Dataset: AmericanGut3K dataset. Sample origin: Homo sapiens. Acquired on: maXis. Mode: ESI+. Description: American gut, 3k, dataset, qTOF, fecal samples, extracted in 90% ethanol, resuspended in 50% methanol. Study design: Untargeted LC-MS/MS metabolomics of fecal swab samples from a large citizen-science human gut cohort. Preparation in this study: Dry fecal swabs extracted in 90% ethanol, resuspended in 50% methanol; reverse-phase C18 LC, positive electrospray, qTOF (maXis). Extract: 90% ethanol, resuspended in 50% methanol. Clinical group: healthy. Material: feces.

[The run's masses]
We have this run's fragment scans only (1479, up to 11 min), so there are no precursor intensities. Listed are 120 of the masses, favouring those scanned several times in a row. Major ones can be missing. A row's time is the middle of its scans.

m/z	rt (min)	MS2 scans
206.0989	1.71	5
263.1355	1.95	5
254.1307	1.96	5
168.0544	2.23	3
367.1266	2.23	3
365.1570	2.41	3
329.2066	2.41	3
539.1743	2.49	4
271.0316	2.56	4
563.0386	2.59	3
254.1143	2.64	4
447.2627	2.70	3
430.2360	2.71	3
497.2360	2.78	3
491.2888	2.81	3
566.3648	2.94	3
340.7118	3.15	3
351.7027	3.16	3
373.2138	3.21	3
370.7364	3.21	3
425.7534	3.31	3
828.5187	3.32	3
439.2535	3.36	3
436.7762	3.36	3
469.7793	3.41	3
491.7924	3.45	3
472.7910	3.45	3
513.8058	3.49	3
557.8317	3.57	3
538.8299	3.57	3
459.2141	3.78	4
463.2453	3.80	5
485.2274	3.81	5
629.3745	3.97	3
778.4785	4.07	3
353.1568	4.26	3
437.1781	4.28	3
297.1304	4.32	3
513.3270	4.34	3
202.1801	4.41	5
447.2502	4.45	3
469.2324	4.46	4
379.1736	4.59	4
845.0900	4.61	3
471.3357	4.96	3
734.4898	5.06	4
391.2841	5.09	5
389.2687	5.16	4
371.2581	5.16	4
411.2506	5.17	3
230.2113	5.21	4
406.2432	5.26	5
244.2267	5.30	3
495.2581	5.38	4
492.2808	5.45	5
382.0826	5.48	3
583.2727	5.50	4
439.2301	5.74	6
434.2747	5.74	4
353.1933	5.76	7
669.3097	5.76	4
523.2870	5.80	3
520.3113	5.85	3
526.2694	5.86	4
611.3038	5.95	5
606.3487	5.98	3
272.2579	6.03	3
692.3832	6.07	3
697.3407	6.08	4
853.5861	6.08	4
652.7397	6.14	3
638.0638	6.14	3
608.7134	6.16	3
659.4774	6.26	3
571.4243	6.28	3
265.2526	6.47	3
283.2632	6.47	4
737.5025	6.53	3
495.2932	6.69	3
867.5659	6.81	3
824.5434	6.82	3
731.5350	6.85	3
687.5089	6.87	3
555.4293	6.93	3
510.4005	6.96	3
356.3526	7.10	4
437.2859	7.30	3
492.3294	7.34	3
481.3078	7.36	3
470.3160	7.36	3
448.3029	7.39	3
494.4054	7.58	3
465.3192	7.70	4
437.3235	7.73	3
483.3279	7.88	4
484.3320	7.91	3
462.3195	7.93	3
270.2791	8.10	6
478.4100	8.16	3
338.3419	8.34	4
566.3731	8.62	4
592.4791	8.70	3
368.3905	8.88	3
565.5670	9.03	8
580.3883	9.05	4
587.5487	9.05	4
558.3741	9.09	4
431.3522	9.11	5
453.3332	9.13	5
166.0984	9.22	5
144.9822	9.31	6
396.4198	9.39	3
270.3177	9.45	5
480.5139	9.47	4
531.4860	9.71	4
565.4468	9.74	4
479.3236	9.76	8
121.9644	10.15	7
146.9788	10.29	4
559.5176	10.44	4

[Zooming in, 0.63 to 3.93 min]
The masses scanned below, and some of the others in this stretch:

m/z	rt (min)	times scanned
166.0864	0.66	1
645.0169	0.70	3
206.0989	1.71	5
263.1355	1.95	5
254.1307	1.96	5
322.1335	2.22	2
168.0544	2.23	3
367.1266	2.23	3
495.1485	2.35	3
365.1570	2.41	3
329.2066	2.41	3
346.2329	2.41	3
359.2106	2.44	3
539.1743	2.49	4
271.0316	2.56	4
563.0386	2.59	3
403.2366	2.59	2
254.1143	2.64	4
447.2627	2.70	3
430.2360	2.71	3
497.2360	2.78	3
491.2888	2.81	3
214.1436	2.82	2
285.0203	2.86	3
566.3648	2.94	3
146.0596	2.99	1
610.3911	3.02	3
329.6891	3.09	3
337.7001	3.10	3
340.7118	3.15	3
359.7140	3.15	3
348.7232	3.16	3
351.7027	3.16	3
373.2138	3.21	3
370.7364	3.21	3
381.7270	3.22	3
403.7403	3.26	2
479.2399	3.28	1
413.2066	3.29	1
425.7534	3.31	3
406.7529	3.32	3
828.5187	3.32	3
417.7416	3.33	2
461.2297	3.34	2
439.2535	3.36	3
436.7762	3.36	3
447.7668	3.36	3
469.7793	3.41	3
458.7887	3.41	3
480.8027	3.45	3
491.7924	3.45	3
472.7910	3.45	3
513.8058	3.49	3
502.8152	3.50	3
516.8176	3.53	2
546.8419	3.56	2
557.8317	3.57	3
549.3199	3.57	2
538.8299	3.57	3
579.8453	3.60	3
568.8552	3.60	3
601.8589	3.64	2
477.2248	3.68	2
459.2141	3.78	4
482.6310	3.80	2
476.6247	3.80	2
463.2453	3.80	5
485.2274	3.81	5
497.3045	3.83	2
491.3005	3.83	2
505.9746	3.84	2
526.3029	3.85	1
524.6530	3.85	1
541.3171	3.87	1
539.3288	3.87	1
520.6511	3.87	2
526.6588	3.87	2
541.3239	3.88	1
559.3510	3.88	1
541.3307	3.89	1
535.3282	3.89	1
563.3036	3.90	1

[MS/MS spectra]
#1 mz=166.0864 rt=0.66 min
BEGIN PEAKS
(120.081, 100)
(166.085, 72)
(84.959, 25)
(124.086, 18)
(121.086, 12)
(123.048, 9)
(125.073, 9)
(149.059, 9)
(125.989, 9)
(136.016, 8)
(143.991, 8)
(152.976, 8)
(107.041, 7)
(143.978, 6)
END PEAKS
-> Likely formula C9H11NO2 ([M+H]+, ion C9H12NO2+). Confidence 0.94.
Possible structures for C9H11NO2 [M+H]+ (probability):
  Phenylalanine, NC(Cc1ccccc1)C(=O)O 0.16
  other 0.84
Annotated peaks:
  166.085: precursor
  149.059: C9H9O2+
  120.081: C8H10N+

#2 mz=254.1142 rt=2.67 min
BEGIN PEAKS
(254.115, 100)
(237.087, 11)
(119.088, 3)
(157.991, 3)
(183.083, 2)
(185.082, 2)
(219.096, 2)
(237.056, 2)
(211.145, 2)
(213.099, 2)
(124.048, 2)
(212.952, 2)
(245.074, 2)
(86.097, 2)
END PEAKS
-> [M+H]+ of C12H11N7; best candidate, uncertain: Triamterene, Nc1nc(N)c2nc(-c3ccccc3)c(N)nc2n1.

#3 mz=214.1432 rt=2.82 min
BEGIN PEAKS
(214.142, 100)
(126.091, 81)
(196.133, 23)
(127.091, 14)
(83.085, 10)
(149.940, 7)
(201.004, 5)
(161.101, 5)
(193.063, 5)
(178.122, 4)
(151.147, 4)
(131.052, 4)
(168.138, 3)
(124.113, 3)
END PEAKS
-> Composition C11H20NO3+; not identified further. Confidence 1.00.
Annotated peaks:
  214.142: precursor
  196.133: C11H18NO2+
  178.122: C11H16NO+
  168.138: C10H18NO+
  126.091: C7H12NO+
  83.085: C6H11+

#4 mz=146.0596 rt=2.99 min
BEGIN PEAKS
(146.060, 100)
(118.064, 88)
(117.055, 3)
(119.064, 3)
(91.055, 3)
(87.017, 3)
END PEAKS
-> Composition C9H8NO+; not identified further. Confidence 1.00.
Annotated peaks:
  146.060: precursor
  118.064: C8H8N+

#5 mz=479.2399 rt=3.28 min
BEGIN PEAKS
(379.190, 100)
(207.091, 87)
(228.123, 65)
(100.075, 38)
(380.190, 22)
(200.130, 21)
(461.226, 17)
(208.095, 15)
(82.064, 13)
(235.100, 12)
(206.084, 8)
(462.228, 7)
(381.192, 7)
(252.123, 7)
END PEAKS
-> Likely formula C25H30N6O4 ([M+H]+, ion C25H31N6O4+). Confidence 0.93.
Annotated peaks:
  461.226: C25H29N6O3+
  235.100: C16H13NO+•
  207.091: C14H11N2+
  200.130: C13H16N2+•
  100.075: C5H10NO+

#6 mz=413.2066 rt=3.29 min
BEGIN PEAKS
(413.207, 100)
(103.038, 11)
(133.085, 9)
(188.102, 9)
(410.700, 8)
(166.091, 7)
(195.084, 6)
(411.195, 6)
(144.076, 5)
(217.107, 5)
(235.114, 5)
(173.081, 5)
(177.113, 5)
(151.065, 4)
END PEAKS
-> Best ion formula, uncertain: C23H29N2O5+.

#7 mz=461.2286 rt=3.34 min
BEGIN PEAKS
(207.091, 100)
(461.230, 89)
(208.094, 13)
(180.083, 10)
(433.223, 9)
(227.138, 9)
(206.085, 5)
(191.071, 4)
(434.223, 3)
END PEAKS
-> Comes out with scan 5, and together they fit one molecule, C25H30N6O4, as [M+H]+ there and [M+H-H2O]+ here. The ion is then C25H29N6O3+.
Annotated peaks:
  227.138: C11H19N2O3+
  207.091: C14H11N2+
  191.071: C11H11O3+

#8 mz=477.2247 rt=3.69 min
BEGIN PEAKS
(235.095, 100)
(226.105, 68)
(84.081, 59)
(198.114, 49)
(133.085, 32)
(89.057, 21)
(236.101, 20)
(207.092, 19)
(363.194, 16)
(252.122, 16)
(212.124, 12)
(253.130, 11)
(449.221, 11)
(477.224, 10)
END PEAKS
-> Likely formula C25H28N6O4 ([M+H]+, ion C25H29N6O4+). This scan alone may not settle the call. Confidence 0.78.
Possible structures for C25H28N6O4 [M+H]+ (probability):
  O=C(O)CCCC(=O)NC1(C(=O)NCc2ccc(-c3ccccc3-c3nn[nH]n3)cc2)CCCC1 (in silico) 0.10
  other 0.90
Annotated peaks:
  477.224: precursor
  253.130: C11H17N4O3+
  252.122: C13H18NO4+
  235.095: C13H15O4+
  226.105: C9H14N4O3+•
  207.092: C14H11N2+
  198.114: C13H14N2+•
  84.081: C5H10N+

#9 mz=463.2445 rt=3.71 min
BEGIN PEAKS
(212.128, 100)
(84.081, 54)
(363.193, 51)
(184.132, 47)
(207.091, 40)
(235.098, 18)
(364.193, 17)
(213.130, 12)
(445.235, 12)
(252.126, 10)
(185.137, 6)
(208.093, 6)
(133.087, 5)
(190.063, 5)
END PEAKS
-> Likely formula C25H30N6O3 ([M+H]+, ion C25H31N6O3+). Confidence 0.82.
Annotated peaks:
  445.235: C25H29N6O2+
  252.126: C16H16N2O+•
  235.098: C14H11N4+
  212.128: C11H18NO3+
  207.091: C14H11N2+
  184.132: C10H18NO2+
  84.081: C5H10N+

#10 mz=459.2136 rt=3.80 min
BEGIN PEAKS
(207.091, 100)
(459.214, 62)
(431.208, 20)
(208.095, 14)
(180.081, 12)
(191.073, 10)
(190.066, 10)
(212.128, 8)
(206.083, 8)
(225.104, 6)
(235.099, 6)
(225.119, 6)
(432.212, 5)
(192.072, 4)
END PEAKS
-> [M+H]+ of C25H26N6O3; best candidate, uncertain: CCCCc1nc(C)c(CC(=O)O)c(=O)n1Cc1ccc(-c2ccccc2-c2nn[nH]n2)cc1. Confidence 0.53. Likely class: Benzene and substituted derivatives.
Possible structures for C25H26N6O3 [M+H]+ (probability):
  CCCCc1nc(C)c(CC(=O)O)c(=O)n1Cc1ccc(-c2ccccc2-c2nn[nH]n2)cc1 0.53
  CC(O)CCC1=NC2(CCC(=O)C2)C(=O)N1Cc1ccc(-c2ccccc2-c2nn[nH]n2)cc1 (in silico) 0.03
  other 0.44
Annotated peaks:
  459.214: precursor
  212.128: C11H18NO3+
  207.091: C14H11N2+
  191.073: C14H9N+•
  190.066: C14H8N+
  180.081: C13H10N+

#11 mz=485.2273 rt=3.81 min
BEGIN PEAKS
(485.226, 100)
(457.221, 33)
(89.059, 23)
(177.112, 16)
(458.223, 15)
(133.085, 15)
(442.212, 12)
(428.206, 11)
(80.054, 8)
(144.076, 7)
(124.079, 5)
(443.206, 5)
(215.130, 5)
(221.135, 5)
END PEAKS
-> Comes out with scan 9, and the two masses fit one molecule, C25H30N6O3, as [M+H]+ there and [M+Na]+ here. So this ion is probably C25H30N6NaO3+.
Annotated peaks:
  485.226: precursor
  443.206: C24H28N4NaO3+
  221.135: C6H17N6O3+
  215.130: C12H15N4+
  144.076: C5H10N3O2+

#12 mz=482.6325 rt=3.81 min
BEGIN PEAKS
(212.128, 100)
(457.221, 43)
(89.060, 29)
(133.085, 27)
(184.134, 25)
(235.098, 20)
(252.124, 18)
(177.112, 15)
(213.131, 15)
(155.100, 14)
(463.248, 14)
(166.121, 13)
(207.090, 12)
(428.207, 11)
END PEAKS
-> Small ions: 89.060 C4H9O2+. Commonly read as 89.060 (polyethylene glycol unit), though other structures fit.

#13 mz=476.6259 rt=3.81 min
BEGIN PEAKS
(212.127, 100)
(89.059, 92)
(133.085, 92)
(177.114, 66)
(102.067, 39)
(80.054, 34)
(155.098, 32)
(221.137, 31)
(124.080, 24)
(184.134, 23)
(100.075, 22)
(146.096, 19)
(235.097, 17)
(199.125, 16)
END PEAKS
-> Small ions: 146.096 C10H12N+, 89.059 C4H9O2+. Commonly read as 89.059 (polyethylene glycol unit), though other structures fit.

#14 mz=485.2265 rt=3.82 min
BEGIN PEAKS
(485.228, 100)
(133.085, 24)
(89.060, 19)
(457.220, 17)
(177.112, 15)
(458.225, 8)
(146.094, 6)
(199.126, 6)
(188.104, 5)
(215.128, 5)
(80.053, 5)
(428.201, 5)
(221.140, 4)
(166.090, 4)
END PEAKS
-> Comes out with scan 9, and the two masses fit one molecule, C25H30N6O3, as [M+H]+ there and [M+Na]+ here. That would make the ion C25H30N6NaO3+.
Annotated peaks:
  485.228: precursor
  215.128: C12H15N4+
  146.094: C8H13NNa+

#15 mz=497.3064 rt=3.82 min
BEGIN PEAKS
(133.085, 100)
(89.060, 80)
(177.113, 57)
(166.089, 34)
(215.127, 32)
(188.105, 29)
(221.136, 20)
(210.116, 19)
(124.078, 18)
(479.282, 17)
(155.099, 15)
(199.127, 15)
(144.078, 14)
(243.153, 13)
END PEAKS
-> Small ions: 89.060 C4H9O2+. Commonly read as 89.060 (polyethylene glycol unit), though other structures fit.

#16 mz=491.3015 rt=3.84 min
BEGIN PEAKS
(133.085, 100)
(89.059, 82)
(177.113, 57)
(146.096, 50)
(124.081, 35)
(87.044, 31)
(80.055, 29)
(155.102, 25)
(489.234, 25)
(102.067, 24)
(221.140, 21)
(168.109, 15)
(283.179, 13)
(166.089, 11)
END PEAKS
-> Best ion formula, uncertain: C28H43O7+. This scan alone may not settle the call.

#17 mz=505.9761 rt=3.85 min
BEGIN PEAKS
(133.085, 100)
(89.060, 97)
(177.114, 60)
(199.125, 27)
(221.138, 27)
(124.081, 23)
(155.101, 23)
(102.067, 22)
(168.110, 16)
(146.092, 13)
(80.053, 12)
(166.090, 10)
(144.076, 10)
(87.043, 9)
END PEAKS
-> Small ions: 146.092 C5H12N3O2+, 89.060 C4H9O2+, 87.043 C4H7O2+. Commonly read as 89.060 (polyethylene glycol unit), though other structures fit. Ranked ion formulas (unconfirmed): C15H20BrCl2KN5O3+, score 0.24.

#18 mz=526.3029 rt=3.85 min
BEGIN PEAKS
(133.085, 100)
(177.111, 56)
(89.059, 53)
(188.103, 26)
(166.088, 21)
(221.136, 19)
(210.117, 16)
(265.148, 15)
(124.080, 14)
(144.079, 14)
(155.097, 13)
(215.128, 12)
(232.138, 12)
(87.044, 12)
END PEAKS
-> Small ions: 89.059 C4H9O2+, 87.044 C4H7O2+. Commonly read as 89.059 (polyethylene glycol unit), though other structures fit.

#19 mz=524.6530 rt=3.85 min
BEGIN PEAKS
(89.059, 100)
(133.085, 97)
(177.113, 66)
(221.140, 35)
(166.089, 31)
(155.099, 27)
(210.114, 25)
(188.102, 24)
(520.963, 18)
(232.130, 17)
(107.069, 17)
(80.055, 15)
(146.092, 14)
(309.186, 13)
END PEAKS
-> Small ions: 107.069 C4H11O3+, 89.059 C4H9O2+. Commonly read as 89.059 (polyethylene glycol unit), though other structures fit.

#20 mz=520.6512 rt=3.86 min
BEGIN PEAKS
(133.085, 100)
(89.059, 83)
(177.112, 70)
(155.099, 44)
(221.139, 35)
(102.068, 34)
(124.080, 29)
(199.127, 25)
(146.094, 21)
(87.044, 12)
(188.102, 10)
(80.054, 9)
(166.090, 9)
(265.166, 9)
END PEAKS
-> Small ions: 89.059 C4H9O2+, 87.044 C4H7O2+. Commonly read as 89.059 (polyethylene glycol unit), though other structures fit.

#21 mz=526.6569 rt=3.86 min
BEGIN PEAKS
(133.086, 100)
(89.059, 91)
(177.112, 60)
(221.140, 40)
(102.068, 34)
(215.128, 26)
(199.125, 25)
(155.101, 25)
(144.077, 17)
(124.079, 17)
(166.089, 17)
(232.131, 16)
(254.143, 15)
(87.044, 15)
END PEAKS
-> Small ions: 133.086 C6H13O3+, 89.059 C4H9O2+, 87.044 C4H7O2+. Commonly read as 133.086 (polyethylene glycol unit), 89.059 (polyethylene glycol unit), though other structures fit.

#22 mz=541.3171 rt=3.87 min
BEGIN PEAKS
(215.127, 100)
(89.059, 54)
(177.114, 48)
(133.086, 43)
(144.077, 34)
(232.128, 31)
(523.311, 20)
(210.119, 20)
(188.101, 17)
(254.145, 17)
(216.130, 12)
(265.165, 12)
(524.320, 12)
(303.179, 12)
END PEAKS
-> Small ions: 133.086 C6H13O3+, 89.059 C4H9O2+. Commonly read as 133.086 (polyethylene glycol unit), 89.059 (polyethylene glycol unit), though other structures fit.

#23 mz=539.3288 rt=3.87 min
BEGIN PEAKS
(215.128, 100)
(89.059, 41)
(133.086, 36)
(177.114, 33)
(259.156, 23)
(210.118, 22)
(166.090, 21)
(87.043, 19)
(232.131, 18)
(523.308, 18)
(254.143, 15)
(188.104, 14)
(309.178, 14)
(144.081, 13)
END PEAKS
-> Small ions: 144.081 C10H10N+, 133.086 C6H13O3+, 89.059 C4H9O2+. Commonly read as 133.086 (polyethylene glycol unit), 89.059 (polyethylene glycol unit), though other structures fit.

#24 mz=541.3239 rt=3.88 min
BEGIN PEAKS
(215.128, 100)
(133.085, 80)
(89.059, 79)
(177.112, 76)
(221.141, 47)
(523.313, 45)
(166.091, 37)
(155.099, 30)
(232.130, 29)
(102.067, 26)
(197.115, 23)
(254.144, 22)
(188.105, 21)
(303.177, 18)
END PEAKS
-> Likely formula C25H48O12 ([M+H]+, ion C25H49O12+). This scan alone may not settle the call. Confidence 0.84.
Possible structures for C25H48O12 [M+H]+ (probability):
  O=C(O)CCCCCCCC(=O)OCCOCCOCCOCCOCCOCCOCCOCCO (in silico) 0.15
  other 0.85
Annotated peaks:
  523.313: C25H47O11+
  215.128: C11H19O4+
  133.085: C6H13O3+
  89.059: C4H9O2+

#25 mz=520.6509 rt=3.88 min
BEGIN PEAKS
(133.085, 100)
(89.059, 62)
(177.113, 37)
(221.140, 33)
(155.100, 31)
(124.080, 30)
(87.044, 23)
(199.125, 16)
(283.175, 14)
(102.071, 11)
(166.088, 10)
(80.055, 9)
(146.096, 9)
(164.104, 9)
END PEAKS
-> Small ions: 146.096 C10H12N+, 89.059 C4H9O2+, 87.044 C4H7O2+. Commonly read as 89.059 (polyethylene glycol unit), though other structures fit.

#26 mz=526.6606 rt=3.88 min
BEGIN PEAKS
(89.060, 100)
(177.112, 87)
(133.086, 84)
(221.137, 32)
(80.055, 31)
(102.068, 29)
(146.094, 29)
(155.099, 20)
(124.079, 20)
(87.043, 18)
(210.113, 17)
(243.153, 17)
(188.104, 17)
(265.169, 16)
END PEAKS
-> Small ions: 133.086 C6H13O3+, 89.060 C4H9O2+, 87.043 C4H7O2+. Commonly read as 133.086 (polyethylene glycol unit), 89.060 (polyethylene glycol unit), though other structures fit.

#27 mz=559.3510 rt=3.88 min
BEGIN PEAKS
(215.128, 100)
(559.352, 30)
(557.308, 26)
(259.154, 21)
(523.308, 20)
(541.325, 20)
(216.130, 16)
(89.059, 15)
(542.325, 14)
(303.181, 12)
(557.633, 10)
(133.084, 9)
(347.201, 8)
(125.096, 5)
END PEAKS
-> Mass differences fit NH3 to 542.325. Small ions: 89.059 C4H9O2+. Commonly read as 89.059 (polyethylene glycol unit), though other structures fit.

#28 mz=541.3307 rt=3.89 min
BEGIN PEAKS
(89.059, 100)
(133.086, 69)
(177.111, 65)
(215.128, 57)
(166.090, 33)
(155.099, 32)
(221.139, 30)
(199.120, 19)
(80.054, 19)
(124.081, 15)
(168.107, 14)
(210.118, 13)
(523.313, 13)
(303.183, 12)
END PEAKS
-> Best ion formula, uncertain: C27H50NaO9+. The call may need more than this one scan. Confidence 0.55.
Possible structures for C27H50O9 [M+Na]+ (probability):
  CCCCCCCCC(CC(=O)O)OC(=O)CC(CCCCCCC)OC1OC(C)C(O)C(O)C1O (in silico) 0.08
  CCCCCCCC(CC(=O)OC)OC(=O)CC(CCCCCCC)OC1OC(C)C(O)C(O)C1O (in silico) 0.03
  other 0.89
Annotated peaks:
  215.128: C11H19O4+
  133.086: C6H13O3+
  89.059: C4H9O2+

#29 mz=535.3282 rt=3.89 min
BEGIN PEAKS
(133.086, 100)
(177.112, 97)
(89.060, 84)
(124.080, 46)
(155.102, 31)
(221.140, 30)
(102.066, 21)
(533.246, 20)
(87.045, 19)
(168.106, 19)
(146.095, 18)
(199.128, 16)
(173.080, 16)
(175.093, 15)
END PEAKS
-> Small ions: 102.066 C3H8N3O+, 89.060 C4H9O2+, 87.045 C4H7O2+. Commonly read as 89.060 (polyethylene glycol unit), though other structures fit.

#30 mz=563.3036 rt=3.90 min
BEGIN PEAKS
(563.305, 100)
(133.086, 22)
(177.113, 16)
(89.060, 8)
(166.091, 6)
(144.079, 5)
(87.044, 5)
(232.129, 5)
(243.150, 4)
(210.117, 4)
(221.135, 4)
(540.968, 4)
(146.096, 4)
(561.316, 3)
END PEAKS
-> Appears at about the same time as scan 24, and together they fit one molecule, C25H48O12, as [M+H]+ there and [M+Na]+ here. Going by this scan only: Best ion formula, uncertain: C27H47O12+. This scan alone may not settle the call.

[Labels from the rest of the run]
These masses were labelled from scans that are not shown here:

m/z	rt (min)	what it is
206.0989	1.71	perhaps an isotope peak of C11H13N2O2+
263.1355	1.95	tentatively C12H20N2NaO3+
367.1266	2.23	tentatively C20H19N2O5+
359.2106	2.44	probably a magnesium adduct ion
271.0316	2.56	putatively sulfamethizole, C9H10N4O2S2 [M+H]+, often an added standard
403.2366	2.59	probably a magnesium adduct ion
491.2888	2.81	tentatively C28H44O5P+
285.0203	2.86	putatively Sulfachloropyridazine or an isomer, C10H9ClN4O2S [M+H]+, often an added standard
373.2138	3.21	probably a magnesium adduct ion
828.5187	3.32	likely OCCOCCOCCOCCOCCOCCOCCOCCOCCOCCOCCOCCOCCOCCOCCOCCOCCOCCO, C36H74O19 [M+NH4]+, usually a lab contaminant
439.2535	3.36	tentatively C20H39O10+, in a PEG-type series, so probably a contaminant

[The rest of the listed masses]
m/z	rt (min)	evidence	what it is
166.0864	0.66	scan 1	probably C9H11NO2 [M+H]+
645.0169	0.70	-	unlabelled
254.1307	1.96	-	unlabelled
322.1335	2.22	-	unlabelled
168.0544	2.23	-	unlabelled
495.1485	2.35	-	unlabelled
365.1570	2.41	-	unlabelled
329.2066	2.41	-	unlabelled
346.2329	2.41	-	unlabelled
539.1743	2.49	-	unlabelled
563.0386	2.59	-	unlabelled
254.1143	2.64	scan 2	tentatively Triamterene, C12H11N7 [M+H]+
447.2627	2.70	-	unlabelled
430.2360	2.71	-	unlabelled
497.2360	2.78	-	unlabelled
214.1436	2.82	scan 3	C11H20NO3+
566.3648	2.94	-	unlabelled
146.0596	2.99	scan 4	C9H8NO+
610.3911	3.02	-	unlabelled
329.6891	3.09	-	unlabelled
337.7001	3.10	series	probably an ethoxylated polymer, one of a series with steps of C2H4O
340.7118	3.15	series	probably an ethoxylated polymer, one of a series with steps of C2H4O
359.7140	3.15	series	probably an ethoxylated polymer, one of a series with steps of C2H4O
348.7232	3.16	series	probably an ethoxylated polymer, one of a series with steps of C2H4O
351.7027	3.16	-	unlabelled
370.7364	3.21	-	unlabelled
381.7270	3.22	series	probably an ethoxylated polymer, one of a series with steps of C2H4O
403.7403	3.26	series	probably an ethoxylated polymer, one of a series with steps of C2H4O
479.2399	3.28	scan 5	probably C25H30N6O4 [M+H]+
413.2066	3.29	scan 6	tentatively C23H29N2O5+
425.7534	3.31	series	probably an ethoxylated polymer, one of a series with steps of C2H4O
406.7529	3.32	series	probably an ethoxylated polymer, one of a series with steps of C2H4O
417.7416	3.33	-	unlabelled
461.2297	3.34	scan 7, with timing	probably [M+H-H2O]+ of the molecule that gives 479.2399 (C25H30N6O4)
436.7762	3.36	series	probably an ethoxylated polymer, one of a series with steps of C2H4O
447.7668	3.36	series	probably an ethoxylated polymer, one of a series with steps of C2H4O
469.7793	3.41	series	probably an ethoxylated polymer, one of a series with steps of C2H4O
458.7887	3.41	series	probably an ethoxylated polymer, one of a series with steps of C2H4O
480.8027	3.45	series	probably an ethoxylated polymer, one of a series with steps of C2H4O
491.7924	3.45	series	probably an ethoxylated polymer, one of a series with steps of C2H4O
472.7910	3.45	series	probably an ethoxylated polymer, one of a series with steps of C2H4O
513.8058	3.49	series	probably an ethoxylated polymer, one of a series with steps of C2H4O
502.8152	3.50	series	probably an ethoxylated polymer, one of a series with steps of C2H4O
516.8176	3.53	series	probably an ethoxylated polymer, one of a series with steps of C2H4O
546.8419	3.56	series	probably an ethoxylated polymer, one of a series with steps of C2H4O
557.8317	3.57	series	probably an ethoxylated polymer, one of a series with steps of C2H4O
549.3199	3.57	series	probably an ethoxylated polymer, one of a series with steps of C2H4O
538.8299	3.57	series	probably an ethoxylated polymer, one of a series with steps of C2H4O
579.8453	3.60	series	probably an ethoxylated polymer, one of a series with steps of C2H4O
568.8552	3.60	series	probably an ethoxylated polymer, one of a series with steps of C2H4O
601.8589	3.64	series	probably an ethoxylated polymer, one of a series with steps of C2H4O
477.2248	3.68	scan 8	probably C25H28N6O4 [M+H]+
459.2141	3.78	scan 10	tentatively CCCCc1nc(C)c(CC(=O)O)c(=O)n1Cc1ccc(-c2ccccc2-c2nn[nH]n2)cc1, C25H26N6O3 [M+H]+
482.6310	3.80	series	probably an ethoxylated polymer, one of a series with steps of C2H4O
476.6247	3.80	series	probably an ethoxylated polymer, one of a series with steps of C2H4O
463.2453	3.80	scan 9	probably C25H30N6O3 [M+H]+
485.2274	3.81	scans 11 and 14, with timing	probably [M+Na]+ of the molecule that gives 463.2453 (C25H30N6O3)
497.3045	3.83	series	probably an ethoxylated polymer, one of a series with steps of C2H4O
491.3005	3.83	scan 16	tentatively C28H43O7+, in a PEG-type series, so probably a contaminant
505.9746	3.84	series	probably an ethoxylated polymer, one of a series with steps of C2H4O
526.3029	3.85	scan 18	unlabelled
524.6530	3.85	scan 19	unlabelled
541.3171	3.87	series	probably an ethoxylated polymer, one of a series with steps of C2H4O
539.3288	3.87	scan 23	unlabelled
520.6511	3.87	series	probably an ethoxylated polymer, one of a series with steps of C2H4O
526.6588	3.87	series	probably an ethoxylated polymer, one of a series with steps of C2H4O
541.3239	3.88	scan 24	probably C25H48O12 [M+H]+, in a PEG-type series, so probably a contaminant
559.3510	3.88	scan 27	unlabelled
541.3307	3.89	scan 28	tentatively C27H50NaO9+, in a PEG-type series, so probably a contaminant
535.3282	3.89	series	probably an ethoxylated polymer, one of a series with steps of C2H4O
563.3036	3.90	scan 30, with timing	tentatively C27H47O12+, though it may just be [M+Na]+ of the molecule that gives 541.3239 (C25H48O12)

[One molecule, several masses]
- At 3.28 min, 2 masses probably come from one molecule, C25H30N6O4: 479.2399 [M+H]+ and 461.2297 [M+H-H2O]+.
- At 3.80 min, 2 masses probably come from one molecule, C25H30N6O3: 463.2453 [M+H]+ and 485.2274 [M+Na]+.